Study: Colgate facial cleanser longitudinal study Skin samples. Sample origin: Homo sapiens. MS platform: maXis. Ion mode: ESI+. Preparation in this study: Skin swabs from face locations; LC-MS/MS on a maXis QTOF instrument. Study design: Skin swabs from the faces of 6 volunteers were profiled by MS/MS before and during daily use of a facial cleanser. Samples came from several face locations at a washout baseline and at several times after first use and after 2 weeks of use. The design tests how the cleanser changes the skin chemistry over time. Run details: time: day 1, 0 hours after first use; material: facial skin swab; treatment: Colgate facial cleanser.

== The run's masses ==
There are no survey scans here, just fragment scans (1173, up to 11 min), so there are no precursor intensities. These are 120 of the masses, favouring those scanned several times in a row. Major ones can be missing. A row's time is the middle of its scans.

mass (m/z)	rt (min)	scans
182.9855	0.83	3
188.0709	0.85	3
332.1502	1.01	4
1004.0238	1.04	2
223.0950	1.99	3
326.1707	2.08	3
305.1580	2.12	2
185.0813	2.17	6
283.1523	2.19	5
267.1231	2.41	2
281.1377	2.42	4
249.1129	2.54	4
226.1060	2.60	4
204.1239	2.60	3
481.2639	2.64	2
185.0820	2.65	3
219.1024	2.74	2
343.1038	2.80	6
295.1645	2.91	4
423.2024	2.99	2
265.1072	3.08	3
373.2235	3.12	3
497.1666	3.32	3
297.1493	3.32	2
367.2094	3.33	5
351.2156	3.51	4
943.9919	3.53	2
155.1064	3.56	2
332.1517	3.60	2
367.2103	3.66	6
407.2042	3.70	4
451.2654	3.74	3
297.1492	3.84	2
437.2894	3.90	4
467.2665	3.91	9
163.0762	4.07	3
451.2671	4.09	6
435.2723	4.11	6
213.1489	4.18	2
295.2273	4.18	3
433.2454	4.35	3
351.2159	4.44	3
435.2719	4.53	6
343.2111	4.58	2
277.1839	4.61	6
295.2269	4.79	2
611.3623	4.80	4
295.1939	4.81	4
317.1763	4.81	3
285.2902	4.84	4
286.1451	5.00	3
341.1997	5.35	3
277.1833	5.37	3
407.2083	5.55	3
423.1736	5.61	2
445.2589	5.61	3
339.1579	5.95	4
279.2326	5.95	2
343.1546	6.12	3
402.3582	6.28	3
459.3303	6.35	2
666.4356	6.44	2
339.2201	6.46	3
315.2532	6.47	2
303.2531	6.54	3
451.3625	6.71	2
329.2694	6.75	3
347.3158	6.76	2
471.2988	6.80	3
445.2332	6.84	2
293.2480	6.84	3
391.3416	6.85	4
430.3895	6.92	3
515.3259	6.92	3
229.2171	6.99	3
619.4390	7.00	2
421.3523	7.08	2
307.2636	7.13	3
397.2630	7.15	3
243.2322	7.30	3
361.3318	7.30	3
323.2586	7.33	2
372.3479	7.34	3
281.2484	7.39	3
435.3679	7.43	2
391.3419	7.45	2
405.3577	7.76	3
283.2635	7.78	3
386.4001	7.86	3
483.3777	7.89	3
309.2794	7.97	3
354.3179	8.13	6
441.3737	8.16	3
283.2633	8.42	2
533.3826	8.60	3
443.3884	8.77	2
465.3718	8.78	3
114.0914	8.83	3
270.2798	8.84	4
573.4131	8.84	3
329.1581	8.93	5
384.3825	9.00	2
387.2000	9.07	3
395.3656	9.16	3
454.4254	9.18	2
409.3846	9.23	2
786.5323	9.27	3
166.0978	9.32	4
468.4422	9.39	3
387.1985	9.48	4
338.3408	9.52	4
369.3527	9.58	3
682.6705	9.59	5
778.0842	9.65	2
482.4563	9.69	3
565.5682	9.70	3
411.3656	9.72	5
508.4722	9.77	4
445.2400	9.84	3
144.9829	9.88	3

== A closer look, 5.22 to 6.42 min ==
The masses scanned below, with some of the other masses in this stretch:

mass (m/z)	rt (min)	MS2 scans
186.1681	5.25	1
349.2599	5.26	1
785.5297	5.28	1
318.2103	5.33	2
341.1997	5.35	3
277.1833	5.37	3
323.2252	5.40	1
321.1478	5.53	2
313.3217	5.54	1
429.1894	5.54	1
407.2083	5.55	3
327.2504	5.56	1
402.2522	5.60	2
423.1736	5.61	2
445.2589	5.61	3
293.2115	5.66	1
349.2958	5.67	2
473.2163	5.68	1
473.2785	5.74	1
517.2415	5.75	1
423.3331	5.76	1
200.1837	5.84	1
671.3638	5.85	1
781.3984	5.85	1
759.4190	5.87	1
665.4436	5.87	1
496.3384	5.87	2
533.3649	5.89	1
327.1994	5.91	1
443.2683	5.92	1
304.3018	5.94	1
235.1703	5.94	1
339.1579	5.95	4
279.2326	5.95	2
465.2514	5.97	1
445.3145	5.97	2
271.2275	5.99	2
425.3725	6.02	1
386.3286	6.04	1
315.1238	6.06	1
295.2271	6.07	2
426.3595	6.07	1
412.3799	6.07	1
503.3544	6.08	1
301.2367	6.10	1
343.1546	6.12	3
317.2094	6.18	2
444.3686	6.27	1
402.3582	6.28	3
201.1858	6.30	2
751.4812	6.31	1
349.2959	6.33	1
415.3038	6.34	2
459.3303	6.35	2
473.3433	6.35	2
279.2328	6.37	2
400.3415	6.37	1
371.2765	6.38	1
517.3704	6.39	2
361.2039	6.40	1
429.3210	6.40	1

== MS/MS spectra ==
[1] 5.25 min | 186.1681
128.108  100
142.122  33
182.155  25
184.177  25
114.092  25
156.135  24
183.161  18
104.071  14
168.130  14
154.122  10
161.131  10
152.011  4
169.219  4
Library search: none. No formula scored well.

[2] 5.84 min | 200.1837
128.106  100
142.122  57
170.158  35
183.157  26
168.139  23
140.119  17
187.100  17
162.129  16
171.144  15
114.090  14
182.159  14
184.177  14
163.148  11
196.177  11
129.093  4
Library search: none. No formula scored well. Neutral losses: NH3 to 183.157.

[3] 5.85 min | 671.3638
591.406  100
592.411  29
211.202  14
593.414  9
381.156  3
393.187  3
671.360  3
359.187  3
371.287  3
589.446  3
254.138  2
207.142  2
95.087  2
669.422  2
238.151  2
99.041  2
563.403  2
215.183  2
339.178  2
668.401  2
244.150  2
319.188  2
Best ion formula, uncertain: C29H60NaO13S+. This ion alone may not settle the call.
Assigned peaks:
- 671.360 = C29H60NaO13S+ precursor
- 591.406 = C29H60NaO10+

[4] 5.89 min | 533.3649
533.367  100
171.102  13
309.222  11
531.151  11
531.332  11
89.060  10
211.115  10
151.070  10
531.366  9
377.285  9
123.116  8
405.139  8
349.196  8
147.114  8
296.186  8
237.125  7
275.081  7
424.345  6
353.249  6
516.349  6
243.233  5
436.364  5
Best ion formula, uncertain: C26H54NaO9+. This ion alone may not settle the call.

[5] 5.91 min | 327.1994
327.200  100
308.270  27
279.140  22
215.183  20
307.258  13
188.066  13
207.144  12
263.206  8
Best ion formula, uncertain: C18H31O3S+. This scan alone may not settle the call.

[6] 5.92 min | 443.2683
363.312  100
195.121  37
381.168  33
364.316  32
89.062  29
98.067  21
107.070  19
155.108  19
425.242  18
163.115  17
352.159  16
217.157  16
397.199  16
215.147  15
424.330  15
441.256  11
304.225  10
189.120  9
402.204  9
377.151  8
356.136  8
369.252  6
Tentatively CCCCCCCCCCCCOCCOCCOCCOCCOS(=O)(=O)O or a related isomer (C20H42O8S, [M+H]+). Likely class: Organic sulfuric acids and derivatives. This scan alone may not settle the call.
Assigned peaks:
- 363.312 = C20H43O5+
- 217.157 = C15H21O+
- 215.147 = C12H23OS+
- 163.115 = C8H19OS+
- 155.108 = C9H15O2+
- 107.070 = C4H11O3+

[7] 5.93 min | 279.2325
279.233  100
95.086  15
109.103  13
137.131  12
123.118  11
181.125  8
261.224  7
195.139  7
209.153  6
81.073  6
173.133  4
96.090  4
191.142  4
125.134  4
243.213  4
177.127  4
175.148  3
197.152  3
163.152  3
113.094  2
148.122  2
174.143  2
The ion is C18H31O2+. This scan alone may not settle the call.

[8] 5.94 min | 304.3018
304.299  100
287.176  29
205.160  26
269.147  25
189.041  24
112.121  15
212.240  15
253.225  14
Best ion formula, uncertain: C21H38N+. This scan alone may not settle the call. Much of the strong signal is not assigned to this ion.

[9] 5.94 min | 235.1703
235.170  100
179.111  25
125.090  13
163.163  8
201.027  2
The ion is C15H23O2+. This scan alone may not settle the call.

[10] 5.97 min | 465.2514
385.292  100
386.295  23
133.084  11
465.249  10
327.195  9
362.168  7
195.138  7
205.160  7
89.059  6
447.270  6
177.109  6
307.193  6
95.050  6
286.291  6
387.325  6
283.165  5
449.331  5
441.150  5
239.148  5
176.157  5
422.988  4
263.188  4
Appears at about the same time as scan 6, and together they fit one molecule, C20H42O8S, as [M+H]+ there and [M+Na]+ here. Tentatively CCCCCCCCCCCCOCCOCCOCCOCCOS(=O)(=O)O or a related isomer (C20H42O8S, [M+Na]+). This scan alone may not settle the call.
Assigned peaks:
- 465.249 = C20H42NaO8S+ precursor
- 385.292 = C20H42NaO5+
- 307.193 = C15H31O4S+
- 239.148 = C10H23O6+
- 205.160 = C11H25OS+
- 195.138 = C12H19O2+
- 95.050 = C6H7O+
- 89.059 = C4H9O2+

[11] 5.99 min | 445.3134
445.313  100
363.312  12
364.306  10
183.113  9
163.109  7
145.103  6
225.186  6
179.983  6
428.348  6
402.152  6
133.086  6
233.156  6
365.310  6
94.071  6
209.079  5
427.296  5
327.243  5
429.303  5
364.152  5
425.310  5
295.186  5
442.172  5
Best ion formula, uncertain: C22H46NaO7+. This ion alone may not settle the call.

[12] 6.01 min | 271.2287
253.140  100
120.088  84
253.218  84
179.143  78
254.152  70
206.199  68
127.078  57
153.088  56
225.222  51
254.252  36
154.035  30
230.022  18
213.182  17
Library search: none. No formula scored well. Neutral losses: H2O to 253.218, CH2O2 to 225.222.

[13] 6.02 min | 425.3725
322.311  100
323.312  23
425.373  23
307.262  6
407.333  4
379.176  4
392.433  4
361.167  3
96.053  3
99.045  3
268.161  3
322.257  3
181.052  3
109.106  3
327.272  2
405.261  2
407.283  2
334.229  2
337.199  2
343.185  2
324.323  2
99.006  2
Tentatively CCCCCCCCC=CCCCCCCCC(=O)NCCC[N+](C)(C)CC(=O)[O-] or a related isomer (C25H48N2O3, [M+H]+).
Assigned peaks:
- 425.373 = C25H49N2O3+ precursor
- 322.311 = C21H40NO+
- 307.262 = C20H35O2+

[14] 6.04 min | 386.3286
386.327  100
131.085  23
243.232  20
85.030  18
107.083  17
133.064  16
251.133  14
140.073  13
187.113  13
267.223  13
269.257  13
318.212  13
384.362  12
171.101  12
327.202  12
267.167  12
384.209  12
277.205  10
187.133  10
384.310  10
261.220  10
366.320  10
Best ion formula, uncertain: C22H44NO4+. This scan alone may not settle the call.

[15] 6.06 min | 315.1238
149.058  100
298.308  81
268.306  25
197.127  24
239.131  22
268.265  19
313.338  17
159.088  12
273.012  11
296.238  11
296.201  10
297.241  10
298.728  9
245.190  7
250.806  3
The ion is C18H19O5+. This scan alone may not settle the call. Much of the strong signal is not assigned to this ion.

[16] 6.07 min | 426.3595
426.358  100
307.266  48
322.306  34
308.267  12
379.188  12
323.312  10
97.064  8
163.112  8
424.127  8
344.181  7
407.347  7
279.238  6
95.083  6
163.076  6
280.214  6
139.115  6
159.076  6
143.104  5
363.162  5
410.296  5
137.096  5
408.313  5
Best ion formula, uncertain: C25H48NO4+. This scan alone may not settle the call.

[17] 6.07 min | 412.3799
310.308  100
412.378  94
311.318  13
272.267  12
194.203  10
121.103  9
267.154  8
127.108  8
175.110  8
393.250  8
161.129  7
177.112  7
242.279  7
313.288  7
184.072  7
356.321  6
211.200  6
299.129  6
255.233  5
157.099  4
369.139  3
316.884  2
Best ion formula, uncertain: C25H50NO3+. This scan alone may not settle the call.
Assigned peaks:
- 412.378 = C25H50NO3+ precursor
- 313.288 = C23H37+
- 310.308 = C20H40NO+
- 255.233 = C16H31O2+
- 175.110 = C12H15O+

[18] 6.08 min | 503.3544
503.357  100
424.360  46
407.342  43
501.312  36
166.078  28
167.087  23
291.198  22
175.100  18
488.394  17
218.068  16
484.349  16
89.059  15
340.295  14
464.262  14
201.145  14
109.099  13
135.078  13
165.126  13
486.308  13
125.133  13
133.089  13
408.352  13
The ion is C25H52NaO8+. This ion alone may not settle the call. Much of the strong signal is not assigned to this ion.

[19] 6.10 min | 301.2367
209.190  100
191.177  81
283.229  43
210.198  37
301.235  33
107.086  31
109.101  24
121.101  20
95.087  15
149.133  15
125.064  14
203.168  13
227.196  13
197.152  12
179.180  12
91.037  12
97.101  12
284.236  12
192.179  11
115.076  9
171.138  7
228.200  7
C17H33O4+; most likely C17H32O4 as [M+H]+. No structure assigned. Likely class: Glycerolipids.
Assigned peaks:
- 301.235 = C17H33O4+ precursor
- 209.190 = C14H25O+
- 197.152 = C12H21O2+
- 179.180 = C13H23+
- 171.138 = C10H19O2+
- 149.133 = C11H17+
- 121.101 = C9H13+
- 115.076 = C6H11O2+
- 109.101 = C8H13+
- 107.086 = C8H11+
- 97.101 = C7H13+

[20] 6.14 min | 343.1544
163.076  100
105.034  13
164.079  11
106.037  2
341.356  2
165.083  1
[M+H]+ of C20H22O5; best candidate, uncertain: Di(propylene glycol) dibenzoate, CC(COCC(C)OC(=O)c1ccccc1)OC(=O)c1ccccc1. Likely class: Benzene and substituted derivatives.
Ranked candidates for C20H22O5 [M+H]+:
- Di(propylene glycol) dibenzoate, CC(COCC(C)OC(=O)c1ccccc1)OC(=O)c1ccccc1 61%
- 2-(2-benzoyloxypropoxy)propyl benzoate, CC(COC(=O)c1ccccc1)OCC(C)OC(=O)c1ccccc1 11%
- 3-(3-benzoyloxypropoxy)propyl benzoate, O=C(OCCCOCCCOC(=O)c1ccccc1)c1ccccc1 10%
- 2-(1-benzoyloxypropan-2-yloxy)propyl benzoate, CC(COC(=O)c1ccccc1)OC(C)COC(=O)c1ccccc1 9%
- something else 9%
Assigned peaks:
- 163.076 = C10H11O2+
- 105.034 = C7H5O+

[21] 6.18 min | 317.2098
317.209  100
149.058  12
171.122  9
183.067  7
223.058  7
The ion is C18H30NaO3+. This ion alone may not settle the call.

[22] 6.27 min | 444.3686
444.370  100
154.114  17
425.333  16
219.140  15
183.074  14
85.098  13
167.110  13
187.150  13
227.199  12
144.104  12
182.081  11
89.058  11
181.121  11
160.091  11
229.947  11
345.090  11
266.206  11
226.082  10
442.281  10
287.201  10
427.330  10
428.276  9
Best ion formula, uncertain: C25H50NO5+. This scan alone may not settle the call.

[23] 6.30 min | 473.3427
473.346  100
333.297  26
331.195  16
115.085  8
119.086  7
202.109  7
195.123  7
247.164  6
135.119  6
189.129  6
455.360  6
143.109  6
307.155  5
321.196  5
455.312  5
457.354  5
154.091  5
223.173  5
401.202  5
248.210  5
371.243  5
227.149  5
Best ion formula, uncertain: C26H49O7+. This scan alone may not settle the call.

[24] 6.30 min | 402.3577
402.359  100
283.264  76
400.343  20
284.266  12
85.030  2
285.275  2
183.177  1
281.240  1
Tentatively 2-hexadecanoyloxyethyl-bis(2-hydroxyethyl)-methylazanium, CCCCCCCCCCCCCCCC(=O)OCC[N+](C)(CCO)CCO or a related isomer (C23H48NO4, [M]+). This scan alone may not settle the call.
Assigned peaks:
- 402.359 = C23H48NO4+ precursor
- 283.264 = C18H35O2+

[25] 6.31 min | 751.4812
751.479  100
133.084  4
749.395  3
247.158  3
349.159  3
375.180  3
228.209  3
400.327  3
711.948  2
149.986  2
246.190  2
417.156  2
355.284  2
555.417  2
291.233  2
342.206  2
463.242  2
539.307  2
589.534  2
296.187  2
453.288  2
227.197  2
The ion is C36H72NaO14+. This ion alone may not settle the call.

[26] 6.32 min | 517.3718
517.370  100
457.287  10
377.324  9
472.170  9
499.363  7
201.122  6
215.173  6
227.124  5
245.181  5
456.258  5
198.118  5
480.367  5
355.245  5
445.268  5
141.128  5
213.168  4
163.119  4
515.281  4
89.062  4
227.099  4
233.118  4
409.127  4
Best ion formula, uncertain: C26H54NaO8+. This ion alone may not settle the call.

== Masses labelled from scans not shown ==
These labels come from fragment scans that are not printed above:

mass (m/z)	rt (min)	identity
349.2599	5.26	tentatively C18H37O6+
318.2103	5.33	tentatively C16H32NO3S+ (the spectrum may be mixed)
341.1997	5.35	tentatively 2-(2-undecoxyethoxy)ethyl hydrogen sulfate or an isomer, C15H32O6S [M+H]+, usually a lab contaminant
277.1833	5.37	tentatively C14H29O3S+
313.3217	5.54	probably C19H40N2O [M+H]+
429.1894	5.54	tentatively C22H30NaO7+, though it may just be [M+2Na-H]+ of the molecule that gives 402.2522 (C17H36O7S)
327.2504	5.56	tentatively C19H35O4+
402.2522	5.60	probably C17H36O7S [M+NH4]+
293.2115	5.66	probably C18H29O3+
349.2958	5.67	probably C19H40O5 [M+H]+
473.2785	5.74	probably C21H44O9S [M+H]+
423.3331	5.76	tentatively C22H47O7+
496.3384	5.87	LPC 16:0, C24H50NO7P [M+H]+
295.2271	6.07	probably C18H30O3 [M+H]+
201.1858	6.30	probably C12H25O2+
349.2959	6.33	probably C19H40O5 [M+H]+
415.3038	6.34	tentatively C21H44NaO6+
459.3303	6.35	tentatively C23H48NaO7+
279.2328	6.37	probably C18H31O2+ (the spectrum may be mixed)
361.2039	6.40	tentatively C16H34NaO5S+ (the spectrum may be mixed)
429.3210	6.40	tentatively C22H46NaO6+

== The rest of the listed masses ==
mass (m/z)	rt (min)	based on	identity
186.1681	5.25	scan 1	unlabelled
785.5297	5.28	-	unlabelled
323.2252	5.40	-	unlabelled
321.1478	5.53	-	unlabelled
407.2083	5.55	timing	probably [M+Na]+ of the molecule that gives 402.2522 (C17H36O7S)
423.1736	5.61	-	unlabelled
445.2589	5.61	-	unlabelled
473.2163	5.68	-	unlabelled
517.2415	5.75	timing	probably [M+2Na-H]+ of the molecule that gives 473.2785 (C21H44O9S)
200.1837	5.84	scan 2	unlabelled
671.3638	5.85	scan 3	tentatively C29H60NaO13S+
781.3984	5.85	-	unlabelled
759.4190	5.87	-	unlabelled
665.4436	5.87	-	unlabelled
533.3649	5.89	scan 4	tentatively C26H54NaO9+
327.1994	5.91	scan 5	tentatively C18H31O3S+
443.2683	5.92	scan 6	tentatively CCCCCCCCCCCCOCCOCCOCCOCCOS(=O)(=O)O or an isomer, C20H42O8S [M+H]+, usually a lab contaminant
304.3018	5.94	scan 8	tentatively C21H38N+ (the spectrum may be mixed)
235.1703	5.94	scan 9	probably C15H23O2+
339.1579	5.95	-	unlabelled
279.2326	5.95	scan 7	probably C18H31O2+
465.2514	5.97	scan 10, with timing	probably [M+Na]+ of the molecule that gives 443.2683 (tentatively CCCCCCCCCCCCOCCOCCOCCOCCOS(=O)(=O)O or an isomer), usually a lab contaminant
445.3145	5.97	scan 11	tentatively C22H46NaO7+
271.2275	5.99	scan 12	unlabelled
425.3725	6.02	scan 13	tentatively CCCCCCCCC=CCCCCCCCC(=O)NCCC[N+](C)(C)CC(=O)[O-] or an isomer, C25H48N2O3 [M+H]+, usually a lab contaminant
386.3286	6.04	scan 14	tentatively C22H44NO4+
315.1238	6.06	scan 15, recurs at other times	probably C18H19O5+ (the spectrum may be mixed) (perhaps background, or a peak's tail)
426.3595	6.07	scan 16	tentatively C25H48NO4+
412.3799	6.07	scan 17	tentatively C25H50NO3+
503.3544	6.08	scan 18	probably C25H52NaO8+ (the spectrum may be mixed)
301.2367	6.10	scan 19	probably C17H32O4 [M+H]+
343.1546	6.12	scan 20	tentatively Di(propylene glycol) dibenzoate, C20H22O5 [M+H]+, usually a lab contaminant
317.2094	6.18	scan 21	probably C18H30NaO3+
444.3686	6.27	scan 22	tentatively C25H50NO5+
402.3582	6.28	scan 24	tentatively 2-hexadecanoyloxyethyl-bis(2-hydroxyethyl)-methylazanium or an isomer, C23H48NO4 [M]+, usually a lab contaminant
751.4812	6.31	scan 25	probably C36H72NaO14+
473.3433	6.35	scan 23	tentatively C26H49O7+
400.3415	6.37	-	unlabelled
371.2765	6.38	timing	probably [M+Na]+ of the molecule that gives 349.2959 (C19H40O5)
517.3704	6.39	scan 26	tentatively C26H54NaO8+

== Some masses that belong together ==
- At 5.60 min, 2 masses probably come from one molecule, C17H36O7S: 402.2522 [M+NH4]+ and 407.2083 [M+Na]+.
- At 5.74 min, 2 masses probably come from one molecule, C21H44O9S: 473.2785 [M+H]+ and 517.2415 [M+2Na-H]+.
- At 5.92 min, 2 masses probably come from one molecule, tentatively CCCCCCCCCCCCOCCOCCOCCOCCOS(=O)(=O)O or an isomer (C20H42O8S), usually a lab contaminant: 443.2683 [M+H]+ and 465.2514 [M+Na]+.
- At 6.33 min, 2 masses probably come from one molecule, C19H40O5: 349.2959 [M+H]+ and 371.2765 [M+Na]+.